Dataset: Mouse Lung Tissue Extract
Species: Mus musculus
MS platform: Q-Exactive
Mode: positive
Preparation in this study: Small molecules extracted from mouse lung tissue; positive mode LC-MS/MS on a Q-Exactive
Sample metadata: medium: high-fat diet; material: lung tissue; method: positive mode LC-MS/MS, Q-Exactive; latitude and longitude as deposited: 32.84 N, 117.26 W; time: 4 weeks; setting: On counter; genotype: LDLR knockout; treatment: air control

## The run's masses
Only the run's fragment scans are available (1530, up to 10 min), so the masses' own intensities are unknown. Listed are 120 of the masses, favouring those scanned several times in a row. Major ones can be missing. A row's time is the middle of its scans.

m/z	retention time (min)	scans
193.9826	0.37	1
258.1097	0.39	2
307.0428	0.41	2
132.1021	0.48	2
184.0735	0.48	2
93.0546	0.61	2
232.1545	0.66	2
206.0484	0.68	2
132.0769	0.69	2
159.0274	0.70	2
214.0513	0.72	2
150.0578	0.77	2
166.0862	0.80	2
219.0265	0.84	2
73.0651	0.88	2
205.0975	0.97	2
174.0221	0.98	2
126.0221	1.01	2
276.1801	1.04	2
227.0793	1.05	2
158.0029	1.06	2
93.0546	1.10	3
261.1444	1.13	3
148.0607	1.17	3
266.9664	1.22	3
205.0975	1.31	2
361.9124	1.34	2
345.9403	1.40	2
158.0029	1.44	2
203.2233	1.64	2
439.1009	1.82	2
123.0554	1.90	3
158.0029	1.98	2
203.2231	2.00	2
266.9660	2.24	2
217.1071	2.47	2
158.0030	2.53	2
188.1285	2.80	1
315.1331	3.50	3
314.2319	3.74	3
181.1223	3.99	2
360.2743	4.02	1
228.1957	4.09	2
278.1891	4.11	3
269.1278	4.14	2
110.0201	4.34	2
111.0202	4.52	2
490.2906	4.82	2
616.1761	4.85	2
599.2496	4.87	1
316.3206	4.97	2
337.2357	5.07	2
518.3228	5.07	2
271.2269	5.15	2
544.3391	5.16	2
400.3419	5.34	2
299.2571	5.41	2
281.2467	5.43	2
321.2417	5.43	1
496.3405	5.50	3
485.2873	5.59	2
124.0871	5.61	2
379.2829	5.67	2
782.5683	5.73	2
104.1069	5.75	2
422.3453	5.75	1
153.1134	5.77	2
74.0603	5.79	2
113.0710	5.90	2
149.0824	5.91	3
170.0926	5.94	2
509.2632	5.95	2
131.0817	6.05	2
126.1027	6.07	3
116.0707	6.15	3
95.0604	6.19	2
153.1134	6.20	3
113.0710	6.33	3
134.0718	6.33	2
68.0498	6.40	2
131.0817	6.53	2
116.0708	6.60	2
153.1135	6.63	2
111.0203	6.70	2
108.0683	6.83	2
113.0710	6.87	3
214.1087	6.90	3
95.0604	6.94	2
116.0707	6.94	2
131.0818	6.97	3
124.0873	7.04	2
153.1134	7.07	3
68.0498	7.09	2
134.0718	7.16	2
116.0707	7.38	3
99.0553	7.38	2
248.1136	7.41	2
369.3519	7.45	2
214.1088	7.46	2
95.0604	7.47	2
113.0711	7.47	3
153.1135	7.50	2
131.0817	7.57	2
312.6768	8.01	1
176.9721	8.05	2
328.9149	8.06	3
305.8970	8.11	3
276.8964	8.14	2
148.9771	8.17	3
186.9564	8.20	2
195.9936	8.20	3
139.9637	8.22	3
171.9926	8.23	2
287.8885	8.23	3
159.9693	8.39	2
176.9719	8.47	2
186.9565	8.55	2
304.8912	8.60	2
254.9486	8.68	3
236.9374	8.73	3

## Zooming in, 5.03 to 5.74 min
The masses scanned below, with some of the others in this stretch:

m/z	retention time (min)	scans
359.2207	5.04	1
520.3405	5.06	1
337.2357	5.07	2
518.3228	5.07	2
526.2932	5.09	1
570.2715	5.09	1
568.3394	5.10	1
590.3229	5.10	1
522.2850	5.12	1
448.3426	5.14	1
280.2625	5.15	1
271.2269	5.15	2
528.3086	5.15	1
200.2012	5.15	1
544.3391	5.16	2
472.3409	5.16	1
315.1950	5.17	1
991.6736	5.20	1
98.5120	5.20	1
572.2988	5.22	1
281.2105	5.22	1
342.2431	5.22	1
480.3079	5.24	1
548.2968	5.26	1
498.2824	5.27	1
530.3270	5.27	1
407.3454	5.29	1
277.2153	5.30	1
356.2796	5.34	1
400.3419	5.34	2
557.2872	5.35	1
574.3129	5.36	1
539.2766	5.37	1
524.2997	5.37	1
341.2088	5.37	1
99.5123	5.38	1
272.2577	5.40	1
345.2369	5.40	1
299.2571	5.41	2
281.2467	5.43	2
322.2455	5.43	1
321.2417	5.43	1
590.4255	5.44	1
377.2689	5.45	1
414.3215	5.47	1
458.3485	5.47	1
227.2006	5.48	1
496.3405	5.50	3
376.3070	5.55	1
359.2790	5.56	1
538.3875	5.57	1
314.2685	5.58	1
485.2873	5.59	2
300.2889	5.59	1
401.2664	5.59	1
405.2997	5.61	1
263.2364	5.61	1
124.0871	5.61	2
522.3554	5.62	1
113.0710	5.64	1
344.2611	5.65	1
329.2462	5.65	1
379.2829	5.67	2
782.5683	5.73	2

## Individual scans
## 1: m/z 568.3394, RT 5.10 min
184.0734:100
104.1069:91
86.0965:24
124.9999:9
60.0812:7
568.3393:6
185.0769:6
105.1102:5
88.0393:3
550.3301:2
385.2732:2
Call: lysophosphatidylcholine; LPC 22:6; C30H50NO7P; [M+H]+.
Annotated peaks:
  568.3393 C30H51NO7P+ (precursor)
  184.0734 C5H15NO4P+
  124.9999 C2H6O4P+
  104.1069 C5H14NO+
  86.0965 C5H12N+
  60.0812 C3H10N+

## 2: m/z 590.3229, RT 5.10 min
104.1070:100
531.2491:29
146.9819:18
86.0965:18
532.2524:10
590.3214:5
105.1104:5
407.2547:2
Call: Elutes with scan 1, and together they fit one molecule, C30H50NO7P, as [M+H]+ there and [M+Na]+ here. A weak lead: LPC 22:6, C30H50NO7P, [M+Na]+. (p = 0.70).
Annotated peaks:
  590.3214 C30H50NNaO7P+ (precursor)
  531.2491 C27H41NaO7P+ (loss of C3H9N)
  146.9819 C2H5NaO4P+
  104.1070 C5H14NO+
  86.0965 C5H12N+

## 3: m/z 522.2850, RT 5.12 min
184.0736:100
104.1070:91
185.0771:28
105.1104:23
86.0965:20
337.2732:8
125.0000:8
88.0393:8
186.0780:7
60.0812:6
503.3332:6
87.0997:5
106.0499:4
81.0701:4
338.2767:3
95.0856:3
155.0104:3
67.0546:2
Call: A weak lead: LPS 18:2, C24H44NO9P, [M+H]+. (p = 0.53).
Annotated peaks:
  337.2732 C21H37O3+
  184.0736 C5H15NO4P+
  125.0000 C2H6O4P+
  104.1070 C5H14NO+
  88.0393 C3H6NO2+
  86.0965 C5H12N+
  60.0812 C3H10N+

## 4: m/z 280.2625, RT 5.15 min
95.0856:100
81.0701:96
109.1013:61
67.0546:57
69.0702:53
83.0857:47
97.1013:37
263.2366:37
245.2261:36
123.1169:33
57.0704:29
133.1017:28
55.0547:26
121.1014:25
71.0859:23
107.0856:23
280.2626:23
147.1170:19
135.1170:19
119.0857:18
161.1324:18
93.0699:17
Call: A weak lead: FA 18:2 amide, C18H33NO, [M+H]+. (p = 0.66).
Annotated peaks:
  280.2626 C18H34NO+ (precursor)
  263.2366 C18H31O+ (loss of NH3)
  245.2261 C18H29+ (loss of H2O + NH3)
  147.1170 C11H15+
  135.1170 C10H15+
  133.1017 C10H13+
  123.1169 C9H15+
  121.1014 C9H13+
  119.0857 C9H11+
  109.1013 C8H13+
  107.0856 C8H11+
  97.1013 C7H13+
  95.0856 C7H11+
  93.0699 C7H9+
  83.0857 C6H11+
  81.0701 C6H9+
  71.0859 C5H11+
  69.0702 C5H9+
  67.0546 C5H7+
  57.0704 C4H9+
  55.0547 C4H7+

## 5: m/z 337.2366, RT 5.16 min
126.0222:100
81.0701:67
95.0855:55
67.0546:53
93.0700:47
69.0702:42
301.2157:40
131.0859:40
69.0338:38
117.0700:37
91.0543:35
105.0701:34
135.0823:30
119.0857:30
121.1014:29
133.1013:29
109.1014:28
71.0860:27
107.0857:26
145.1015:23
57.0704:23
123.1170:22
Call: Likely formula C20H32O4 ([M+H]+, ion C20H33O4+). (p = 0.72).
Annotated peaks:
  301.2157 C20H29O2+ (loss of 2 H2O)
  145.1015 C11H13+
  133.1013 C10H13+
  131.0859 C10H11+
  123.1170 C9H15+
  121.1014 C9H13+
  119.0857 C9H11+
  117.0700 C9H9+
  109.1014 C8H13+
  107.0857 C8H11+
  105.0701 C8H9+
  95.0855 C7H11+
  93.0700 C7H9+
  91.0543 C7H7+
  81.0701 C6H9+
  71.0860 C5H11+
  69.0702 C5H9+
  69.0338 C4H5O+
  67.0546 C5H7+
  57.0704 C4H9+

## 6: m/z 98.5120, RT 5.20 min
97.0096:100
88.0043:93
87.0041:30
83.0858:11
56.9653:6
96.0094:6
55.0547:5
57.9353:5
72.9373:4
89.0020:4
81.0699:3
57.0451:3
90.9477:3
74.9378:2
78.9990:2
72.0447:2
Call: Not annotated.

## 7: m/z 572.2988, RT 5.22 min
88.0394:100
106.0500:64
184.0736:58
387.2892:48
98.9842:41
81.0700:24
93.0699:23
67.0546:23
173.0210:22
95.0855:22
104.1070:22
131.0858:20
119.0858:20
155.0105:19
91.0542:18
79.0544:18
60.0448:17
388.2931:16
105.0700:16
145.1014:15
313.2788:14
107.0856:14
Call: A weak lead: LPS 22:5, C28H46NO9P, [M+H]+. (p = 0.63).
Annotated peaks:
  387.2892 C25H39O3+
  313.2788 C22H35N+•
  184.0736 C5H15NO4P+
  173.0210 C3H10O6P+
  155.0105 C3H8O5P+
  145.1014 C11H13+
  131.0858 C10H11+
  119.0858 C9H11+
  107.0856 C8H11+
  106.0500 C3H8NO3+
  105.0700 C8H9+
  104.1070 C5H14NO+
  98.9842 H4O4P+
  95.0855 C7H11+
  93.0699 C7H9+
  91.0542 C7H7+
  88.0394 C3H6NO2+
  81.0700 C6H9+
  79.0544 C6H7+
  67.0546 C5H7+
  60.0448 C2H6NO+

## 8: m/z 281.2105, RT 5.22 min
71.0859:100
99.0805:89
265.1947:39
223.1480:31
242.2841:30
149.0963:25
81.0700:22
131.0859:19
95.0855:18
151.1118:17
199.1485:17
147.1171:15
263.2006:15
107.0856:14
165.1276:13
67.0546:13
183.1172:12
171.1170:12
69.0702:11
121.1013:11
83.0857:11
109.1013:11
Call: A weak lead: FA 17:3;O, C17H28O3, [M+H]+. (p = 0.62).
Annotated peaks:
  263.2006 C17H27O2+ (loss of H2O)
  199.1485 C15H19+
  183.1172 C14H15+
  165.1276 C11H17O+
  151.1118 C10H15O+
  149.0963 C10H13O+
  147.1171 C11H15+
  131.0859 C10H11+
  121.1013 C9H13+
  109.1013 C8H13+
  107.0856 C8H11+
  99.0805 C6H11O+
  95.0855 C7H11+
  83.0857 C6H11+
  81.0700 C6H9+
  71.0859 C5H11+
  69.0702 C5H9+
  67.0546 C5H7+

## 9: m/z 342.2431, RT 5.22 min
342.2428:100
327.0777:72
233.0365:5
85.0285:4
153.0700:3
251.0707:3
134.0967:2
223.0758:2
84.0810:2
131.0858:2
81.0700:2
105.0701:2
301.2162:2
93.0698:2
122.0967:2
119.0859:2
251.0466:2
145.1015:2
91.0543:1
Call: Best ion formula, uncertain: C22H32NO2+.

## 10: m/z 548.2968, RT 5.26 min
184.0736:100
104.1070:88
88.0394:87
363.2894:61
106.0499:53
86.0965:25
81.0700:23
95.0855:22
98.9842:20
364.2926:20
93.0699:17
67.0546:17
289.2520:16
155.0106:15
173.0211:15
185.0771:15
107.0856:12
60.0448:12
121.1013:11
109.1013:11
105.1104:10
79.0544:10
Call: A weak lead: LPS 20:3, C26H46NO9P, [M+H]+. (p = 0.53).
Annotated peaks:
  363.2894 C23H39O3+
  289.2520 C20H33O+
  184.0736 C5H15NO4P+
  173.0211 C3H10O6P+
  155.0106 C3H8O5P+
  121.1013 C9H13+
  109.1013 C8H13+
  107.0856 C8H11+
  106.0499 C3H8NO3+
  104.1070 C5H14NO+
  98.9842 H4O4P+
  95.0855 C7H11+
  93.0699 C7H9+
  88.0394 C3H6NO2+
  86.0965 C5H12N+
  81.0700 C6H9+
  79.0544 C6H7+
  67.0546 C5H7+
  60.0448 C2H6NO+

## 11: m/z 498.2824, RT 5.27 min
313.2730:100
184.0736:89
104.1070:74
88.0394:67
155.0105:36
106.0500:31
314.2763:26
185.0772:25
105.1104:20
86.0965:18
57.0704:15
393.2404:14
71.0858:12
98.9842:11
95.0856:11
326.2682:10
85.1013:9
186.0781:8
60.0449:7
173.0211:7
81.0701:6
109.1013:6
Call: A weak lead: LPS 16:0, C22H44NO9P, [M+H]+. A better scan would help confirm this. (p = 0.52).
Annotated peaks:
  393.2404 C19H38O6P+
  326.2682 C19H36NO3+
  313.2730 C19H37O3+
  184.0736 C5H15NO4P+
  173.0211 C3H10O6P+
  155.0105 C3H8O5P+
  109.1013 C8H13+
  106.0500 C3H8NO3+
  104.1070 C5H14NO+
  98.9842 H4O4P+
  95.0856 C7H11+
  88.0394 C3H6NO2+
  86.0965 C5H12N+
  85.1013 C6H13+
  81.0701 C6H9+
  71.0858 C5H11+
  60.0449 C2H6NO+
  57.0704 C4H9+

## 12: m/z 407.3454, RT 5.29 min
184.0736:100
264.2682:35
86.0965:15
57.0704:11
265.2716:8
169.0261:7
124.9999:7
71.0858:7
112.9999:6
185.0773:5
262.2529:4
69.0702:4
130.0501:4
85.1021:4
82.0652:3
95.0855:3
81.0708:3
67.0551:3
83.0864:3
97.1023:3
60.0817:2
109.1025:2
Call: By mass alone: 86.0965 C5H12N+, 71.0858 C5H11+, 57.0704 C4H9+.

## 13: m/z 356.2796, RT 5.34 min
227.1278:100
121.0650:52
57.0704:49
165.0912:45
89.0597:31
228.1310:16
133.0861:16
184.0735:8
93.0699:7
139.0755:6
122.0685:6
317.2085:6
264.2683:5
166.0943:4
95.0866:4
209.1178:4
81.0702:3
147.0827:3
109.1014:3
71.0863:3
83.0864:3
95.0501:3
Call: [M+NH4]+ of C20H34O4, probably CC(C)(C)CC(C)(C)c1ccc(OCCOCCOCCO)cc1. (p = 0.71). Likely class: Benzene and substituted derivatives.
Possible structures for C20H34O4 [M+NH4]+ (probability):
  CC(C)(C)CC(C)(C)c1ccc(OCCOCCOCCO)cc1: 71%
  none of these: 29%
Annotated peaks:
  264.2683 C18H34N+ (loss of C2H4O4)
  227.1278 C12H19O4+ (piece *c1ccc(OCCOCCOCCO)cc1)
  165.0912 C10H13O2+
  139.0755 C8H11O2+
  121.0650 C8H9O+
  95.0866 C7H11+
  93.0699 C7H9+
  57.0704 C4H9+ (piece *C(C)(C)C)

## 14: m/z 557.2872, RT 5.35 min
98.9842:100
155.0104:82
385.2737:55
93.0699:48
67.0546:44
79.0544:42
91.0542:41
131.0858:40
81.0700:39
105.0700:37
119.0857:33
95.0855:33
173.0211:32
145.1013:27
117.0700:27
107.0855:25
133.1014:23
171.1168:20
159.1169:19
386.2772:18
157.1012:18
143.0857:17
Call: A weak lead: LPG 22:6, C28H45O9P, [M+H]+. (p = 0.63).
Annotated peaks:
  173.0211 C3H10O6P+
  171.1168 C13H15+
  159.1169 C12H15+
  157.1012 C12H13+
  155.0104 C3H8O5P+
  145.1013 C11H13+
  143.0857 C11H11+
  133.1014 C10H13+
  131.0858 C10H11+
  119.0857 C9H11+
  117.0700 C9H9+
  107.0855 C8H11+
  105.0700 C8H9+
  98.9842 H4O4P+
  95.0855 C7H11+
  93.0699 C7H9+
  91.0542 C7H7+
  81.0700 C6H9+
  79.0544 C6H7+
  67.0546 C5H7+

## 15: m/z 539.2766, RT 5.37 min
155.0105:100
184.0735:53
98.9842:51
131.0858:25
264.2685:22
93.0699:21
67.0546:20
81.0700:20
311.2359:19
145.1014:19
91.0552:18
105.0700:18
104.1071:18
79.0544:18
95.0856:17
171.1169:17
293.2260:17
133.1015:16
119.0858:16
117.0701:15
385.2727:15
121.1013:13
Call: Appears at about the same time as scan 14, and the two masses fit one molecule, C28H45O9P, as [M+H]+ there and [M+H-H2O]+ here. From this scan alone: By mass alone: 171.1169 C13H15+, 145.1014 C11H13+, 133.1015 C10H13+, 131.0858 C10H11+, 121.1013 C9H13+, 119.0858 C9H11+, 117.0701 C9H9+, 105.0700 C8H9+, 104.1071 C5H14NO+, 95.0856 C7H11+, 93.0699 C7H9+, 91.0552 C7H7+, 81.0700 C6H9+, 79.0544 C6H7+, 67.0546 C5H7+. Possible markers: 104.1071 (choline), 91.0552 (benzyl or tropylium).

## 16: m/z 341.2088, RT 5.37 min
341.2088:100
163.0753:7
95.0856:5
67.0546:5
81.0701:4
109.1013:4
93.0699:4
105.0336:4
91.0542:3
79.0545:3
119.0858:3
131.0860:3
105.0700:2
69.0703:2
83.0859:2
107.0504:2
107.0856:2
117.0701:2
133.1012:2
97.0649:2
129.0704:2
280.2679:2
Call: Likely formula C20H30O3 ([M+Na]+, ion C20H30NaO3+). A better scan would help confirm this. (p = 0.87).
Annotated peaks:
  341.2088 C20H30NaO3+ (precursor)
  163.0753 C10H11O2+
  133.1012 C10H13+
  131.0860 C10H11+
  129.0704 C10H9+
  119.0858 C9H11+
  117.0701 C9H9+
  109.1013 C8H13+
  107.0856 C8H11+
  105.0700 C8H9+
  105.0336 C7H5O+
  97.0649 C6H9O+
  95.0856 C7H11+
  93.0699 C7H9+
  91.0542 C7H7+
  83.0859 C6H11+
  81.0701 C6H9+
  79.0545 C6H7+
  69.0703 C5H9+
  67.0546 C5H7+

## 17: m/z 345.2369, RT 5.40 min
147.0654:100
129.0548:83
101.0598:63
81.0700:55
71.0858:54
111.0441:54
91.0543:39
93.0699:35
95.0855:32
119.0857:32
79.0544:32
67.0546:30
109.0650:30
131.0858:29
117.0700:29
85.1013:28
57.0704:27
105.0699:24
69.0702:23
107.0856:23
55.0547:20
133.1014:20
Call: By mass alone: 133.1014 C10H13+, 131.0858 C10H11+, 119.0857 C9H11+, 117.0700 C9H9+, 107.0856 C8H11+, 105.0699 C8H9+, 95.0855 C7H11+, 93.0699 C7H9+, 91.0543 C7H7+, 85.1013 C6H13+, 81.0700 C6H9+, 79.0544 C6H7+, 71.0858 C5H11+, 69.0702 C5H9+, 67.0546 C5H7+, 57.0704 C4H9+, 55.0547 C4H7+. Possible markers: 91.0543 (benzyl or tropylium). Tentative formulas, best first: C17H33N2O5+, score 0.21.

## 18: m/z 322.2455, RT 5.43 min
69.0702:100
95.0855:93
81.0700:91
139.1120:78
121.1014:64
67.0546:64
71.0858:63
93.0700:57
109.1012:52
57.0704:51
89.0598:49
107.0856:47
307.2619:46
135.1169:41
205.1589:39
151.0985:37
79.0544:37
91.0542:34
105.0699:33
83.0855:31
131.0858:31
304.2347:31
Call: Ion formula C20H33O3+; adduct and structure open. The selected precursor is its M+1 isotope peak. (p = 0.96)

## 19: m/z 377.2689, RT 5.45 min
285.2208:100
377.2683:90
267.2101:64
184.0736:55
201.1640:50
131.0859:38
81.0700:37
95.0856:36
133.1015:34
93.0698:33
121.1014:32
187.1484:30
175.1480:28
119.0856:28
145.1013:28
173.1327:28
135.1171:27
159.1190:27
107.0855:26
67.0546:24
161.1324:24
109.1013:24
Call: Tentative formulas, best first: C23H37O4+, score 0.81. If C23H37O4+: assigned ions: 285.2208 C20H29O+, 267.2101 C20H27+, 201.1640 C15H21+, 187.1484 C14H19+, 175.1480 C13H19+, 173.1327 C13H17+, 161.1324 C12H17+, 145.1013 C11H13+, 135.1171 C10H15+, 133.1015 C10H13+, 131.0859 C10H11+, 121.1014 C9H13+, 119.0856 C9H11+, 109.1013 C8H13+, 107.0855 C8H11+, 95.0856 C7H11+, 93.0698 C7H9+, 81.0700 C6H9+, 67.0546 C5H7+.

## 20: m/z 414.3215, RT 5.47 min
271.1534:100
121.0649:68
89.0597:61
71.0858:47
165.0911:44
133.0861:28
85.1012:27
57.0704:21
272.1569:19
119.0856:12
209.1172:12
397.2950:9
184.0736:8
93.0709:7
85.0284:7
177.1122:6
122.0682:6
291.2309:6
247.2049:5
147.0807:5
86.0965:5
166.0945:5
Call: [M+NH4]+ of C23H40O5; a weak lead is nonoxynol 4, CCCCCCCCCc1ccc(OCCOCCOCCOCCO)cc1 or something close to it. (p = 0.51).
Annotated peaks:
  397.2950 C23H41O5+ (loss of NH3)
  271.1534 C14H23O5+
  209.1172 C12H17O3+
  165.0911 C10H13O2+
  147.0807 C10H11O+
  121.0649 C8H9O+
  119.0856 C9H11+
  93.0709 C7H9+
  85.1012 C6H13+
  85.0284 C4H5O2+
  71.0858 C5H11+
  57.0704 C4H9+

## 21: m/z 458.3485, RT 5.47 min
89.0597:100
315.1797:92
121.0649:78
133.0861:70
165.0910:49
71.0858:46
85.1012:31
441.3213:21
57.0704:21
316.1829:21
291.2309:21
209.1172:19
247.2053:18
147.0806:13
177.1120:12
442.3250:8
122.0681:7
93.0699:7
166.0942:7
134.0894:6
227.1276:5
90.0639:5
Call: Likely formula C25H44O6 ([M+NH4]+, ion C25H48NO6+). (p = 0.97). Likely class: Benzene and substituted derivatives.
Possible structures for C25H44O6 [M+NH4]+ (probability):
  CCCCCCC(C)(C)c1ccc(OCCOCCOCCOCCOCCO)cc1: 28%
  CCCCCCCCCc1ccc(OCCOCCOCCOCCOCCO)cc1: 14%
  none of these: 58%
Annotated peaks:
  441.3213 C25H45O6+ (loss of NH3)
  315.1797 C16H27O6+
  247.2053 C17H27O+
  227.1276 C12H19O4+
  209.1172 C12H17O3+
  165.0910 C10H13O2+
  147.0806 C10H11O+
  121.0649 C8H9O+
  93.0699 C7H9+
  85.1012 C6H13+
  71.0858 C5H11+
  57.0704 C4H9+

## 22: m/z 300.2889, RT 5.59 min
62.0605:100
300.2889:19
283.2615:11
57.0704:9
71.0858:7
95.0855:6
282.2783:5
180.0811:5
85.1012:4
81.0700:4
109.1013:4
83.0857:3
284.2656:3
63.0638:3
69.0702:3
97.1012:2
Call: C18H37NO2, seen as [M+H]+. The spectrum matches Palmitoylethanolamide, CCCCCCCCCCCCCCCC(=O)NCCO (MSI level 2). Shorthand NAE 16:0. Chain isomers are possible.
Annotated peaks:
  300.2889 C18H38NO2+ (precursor)
  283.2615 C18H35O2+ (loss of NH3)
  282.2783 C18H36NO+ (loss of H2O)
  109.1013 C8H13+
  97.1012 C7H13+
  95.0855 C7H11+
  85.1012 C6H13+
  83.0857 C6H11+
  81.0700 C6H9+
  71.0858 C5H11+
  69.0702 C5H9+
  62.0605 C2H8NO+
  57.0704 C4H9+

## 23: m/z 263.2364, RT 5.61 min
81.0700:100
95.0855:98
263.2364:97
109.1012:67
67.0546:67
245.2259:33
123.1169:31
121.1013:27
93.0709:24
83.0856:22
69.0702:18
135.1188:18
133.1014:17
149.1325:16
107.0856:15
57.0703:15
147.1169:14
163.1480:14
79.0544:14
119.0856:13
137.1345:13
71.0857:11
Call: Ion formula C18H31O+; adduct and structure open. (p = 1.00). Likely class: Fatty Acyls.
Annotated peaks:
  263.2364 C18H31O+ (precursor)
  245.2259 C18H29+ (loss of H2O)
  163.1480 C12H19+
  149.1325 C11H17+
  147.1169 C11H15+
  133.1014 C10H13+
  123.1169 C9H15+
  121.1013 C9H13+
  119.0856 C9H11+
  109.1012 C8H13+
  107.0856 C8H11+
  95.0855 C7H11+
  93.0709 C7H9+
  83.0856 C6H11+
  81.0700 C6H9+
  79.0544 C6H7+
  71.0857 C5H11+
  69.0702 C5H9+
  67.0546 C5H7+
  57.0703 C4H9+

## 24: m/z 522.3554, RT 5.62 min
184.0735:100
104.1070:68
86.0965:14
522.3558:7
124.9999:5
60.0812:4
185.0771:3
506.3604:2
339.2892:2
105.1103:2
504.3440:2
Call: LPC 18:1, C26H52NO7P, [M+H]+; lysophosphatidylcholine by its class-specific fragments.
Annotated peaks:
  522.3558 C26H53NO7P+ (precursor)
  184.0735 C5H15NO4P+
  124.9999 C2H6O4P+
  104.1070 C5H14NO+
  86.0965 C5H12N+

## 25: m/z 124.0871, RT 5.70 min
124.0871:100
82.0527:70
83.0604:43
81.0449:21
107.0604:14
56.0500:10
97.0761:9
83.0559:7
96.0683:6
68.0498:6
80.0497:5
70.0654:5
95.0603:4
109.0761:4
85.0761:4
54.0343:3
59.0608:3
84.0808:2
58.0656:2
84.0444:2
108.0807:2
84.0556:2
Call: Ion formula C6H10N3+; adduct and structure open. (p = 1.00).
Annotated peaks:
  124.0871 C6H10N3+ (precursor)
  107.0604 C6H7N2+ (loss of NH3)
  97.0761 C5H9N2+ (loss of HCN)
  95.0603 C5H7N2+ (loss of CH3N)
  85.0761 C4H9N2+ (loss of C2HN)
  83.0604 C4H7N2+ (loss of C2H3N)
  81.0449 C4H5N2+ (loss of C2H5N)
  80.0497 C5H6N+ (loss of CH4N2)
  70.0654 C4H8N+ (loss of C2H2N2)
  68.0498 C4H6N+ (loss of C2H4N2)
  59.0608 C2H7N2+ (loss of C4H3N)
  56.0500 C3H6N+ (loss of C3H4N2)
  54.0343 C3H4N+ (loss of C3H6N2)

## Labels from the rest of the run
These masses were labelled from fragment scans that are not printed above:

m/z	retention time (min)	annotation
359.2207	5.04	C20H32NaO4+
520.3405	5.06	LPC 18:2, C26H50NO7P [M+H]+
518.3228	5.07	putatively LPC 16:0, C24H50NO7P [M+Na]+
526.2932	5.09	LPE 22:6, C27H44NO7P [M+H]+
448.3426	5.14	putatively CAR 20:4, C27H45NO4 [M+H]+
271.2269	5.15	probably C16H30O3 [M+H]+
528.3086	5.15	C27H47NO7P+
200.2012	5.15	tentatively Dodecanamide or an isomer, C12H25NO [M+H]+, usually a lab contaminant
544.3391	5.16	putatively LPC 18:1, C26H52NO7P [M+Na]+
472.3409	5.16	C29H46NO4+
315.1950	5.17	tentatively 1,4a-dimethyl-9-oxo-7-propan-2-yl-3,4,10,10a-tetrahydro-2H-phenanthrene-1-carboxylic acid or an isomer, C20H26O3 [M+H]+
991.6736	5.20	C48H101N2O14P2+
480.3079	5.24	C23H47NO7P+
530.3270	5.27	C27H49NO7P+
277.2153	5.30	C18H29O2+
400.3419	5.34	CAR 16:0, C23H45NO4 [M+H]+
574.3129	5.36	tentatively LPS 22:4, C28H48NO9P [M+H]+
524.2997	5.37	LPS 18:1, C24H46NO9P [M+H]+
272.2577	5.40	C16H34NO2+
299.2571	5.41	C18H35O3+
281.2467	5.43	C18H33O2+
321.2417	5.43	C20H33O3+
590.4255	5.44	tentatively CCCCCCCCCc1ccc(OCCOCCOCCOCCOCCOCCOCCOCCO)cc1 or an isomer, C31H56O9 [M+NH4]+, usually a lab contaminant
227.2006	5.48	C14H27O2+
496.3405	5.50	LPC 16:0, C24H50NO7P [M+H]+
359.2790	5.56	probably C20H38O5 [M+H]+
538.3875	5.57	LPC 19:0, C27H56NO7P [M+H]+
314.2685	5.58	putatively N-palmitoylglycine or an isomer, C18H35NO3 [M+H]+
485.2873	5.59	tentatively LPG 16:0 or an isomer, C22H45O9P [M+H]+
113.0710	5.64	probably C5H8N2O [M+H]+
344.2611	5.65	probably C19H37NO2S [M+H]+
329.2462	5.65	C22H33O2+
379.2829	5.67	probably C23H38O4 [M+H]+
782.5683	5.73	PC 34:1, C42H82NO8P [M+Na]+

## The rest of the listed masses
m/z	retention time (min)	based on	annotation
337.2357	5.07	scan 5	probably C20H32O4 [M+H]+
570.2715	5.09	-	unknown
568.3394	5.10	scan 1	LPC 22:6, C30H50NO7P [M+H]+
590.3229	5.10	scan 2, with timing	probably [M+Na]+ of the molecule that gives 568.3394 (LPC 22:6)
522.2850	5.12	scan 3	tentatively LPS 18:2, C24H44NO9P [M+H]+
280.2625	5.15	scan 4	tentatively FA 18:2 amide, C18H33NO [M+H]+
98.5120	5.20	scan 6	unknown
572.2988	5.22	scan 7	tentatively LPS 22:5, C28H46NO9P [M+H]+
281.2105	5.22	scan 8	tentatively FA 17:3;O, C17H28O3 [M+H]+
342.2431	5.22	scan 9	tentatively C22H32NO2+
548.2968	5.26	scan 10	tentatively LPS 20:3, C26H46NO9P [M+H]+
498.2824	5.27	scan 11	tentatively LPS 16:0, C22H44NO9P [M+H]+
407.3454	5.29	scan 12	unknown
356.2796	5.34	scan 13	likely CC(C)(C)CC(C)(C)c1ccc(OCCOCCOCCO)cc1, C20H34O4 [M+NH4]+, usually a lab contaminant
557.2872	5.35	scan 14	tentatively LPG 22:6, C28H45O9P [M+H]+
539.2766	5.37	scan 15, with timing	probably [M+H-H2O]+ of the molecule that gives 557.2872 (tentatively LPG 22:6)
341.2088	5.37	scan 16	probably C20H30O3 [M+Na]+
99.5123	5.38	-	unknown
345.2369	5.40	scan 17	unknown
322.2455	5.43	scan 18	perhaps an isotope peak of C20H33O3+
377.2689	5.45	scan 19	unknown
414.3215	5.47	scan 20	tentatively nonoxynol 4 or an isomer, C23H40O5 [M+NH4]+, usually a lab contaminant
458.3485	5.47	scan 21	probably C25H44O6 [M+NH4]+
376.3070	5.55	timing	probably [M+NH4]+ of the molecule that gives 359.2790 (C20H38O5)
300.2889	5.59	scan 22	putatively Palmitoylethanolamide or an isomer, C18H37NO2 [M+H]+
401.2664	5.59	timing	probably [M+Na]+ of the molecule that gives 379.2829 (C23H38O4)
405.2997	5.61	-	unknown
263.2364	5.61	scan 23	C18H31O+
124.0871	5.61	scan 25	C6H10N3+
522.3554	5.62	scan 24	LPC 18:1, C26H52NO7P [M+H]+

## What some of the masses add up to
- At 5.10 min, 2 masses probably come from one molecule, LPC 22:6 (C30H50NO7P): 568.3394 [M+H]+ and 590.3229 [M+Na]+.
- At 5.35 min, 2 masses probably come from one molecule, tentatively LPG 22:6 (C28H45O9P): 557.2872 [M+H]+ and 539.2766 [M+H-H2O]+.
- At 5.56 min, 2 masses probably come from one molecule, C20H38O5: 359.2790 [M+H]+ and 376.3070 [M+NH4]+.
- At 5.67 min, 2 masses probably come from one molecule, C23H38O4: 379.2829 [M+H]+ and 401.2664 [M+Na]+.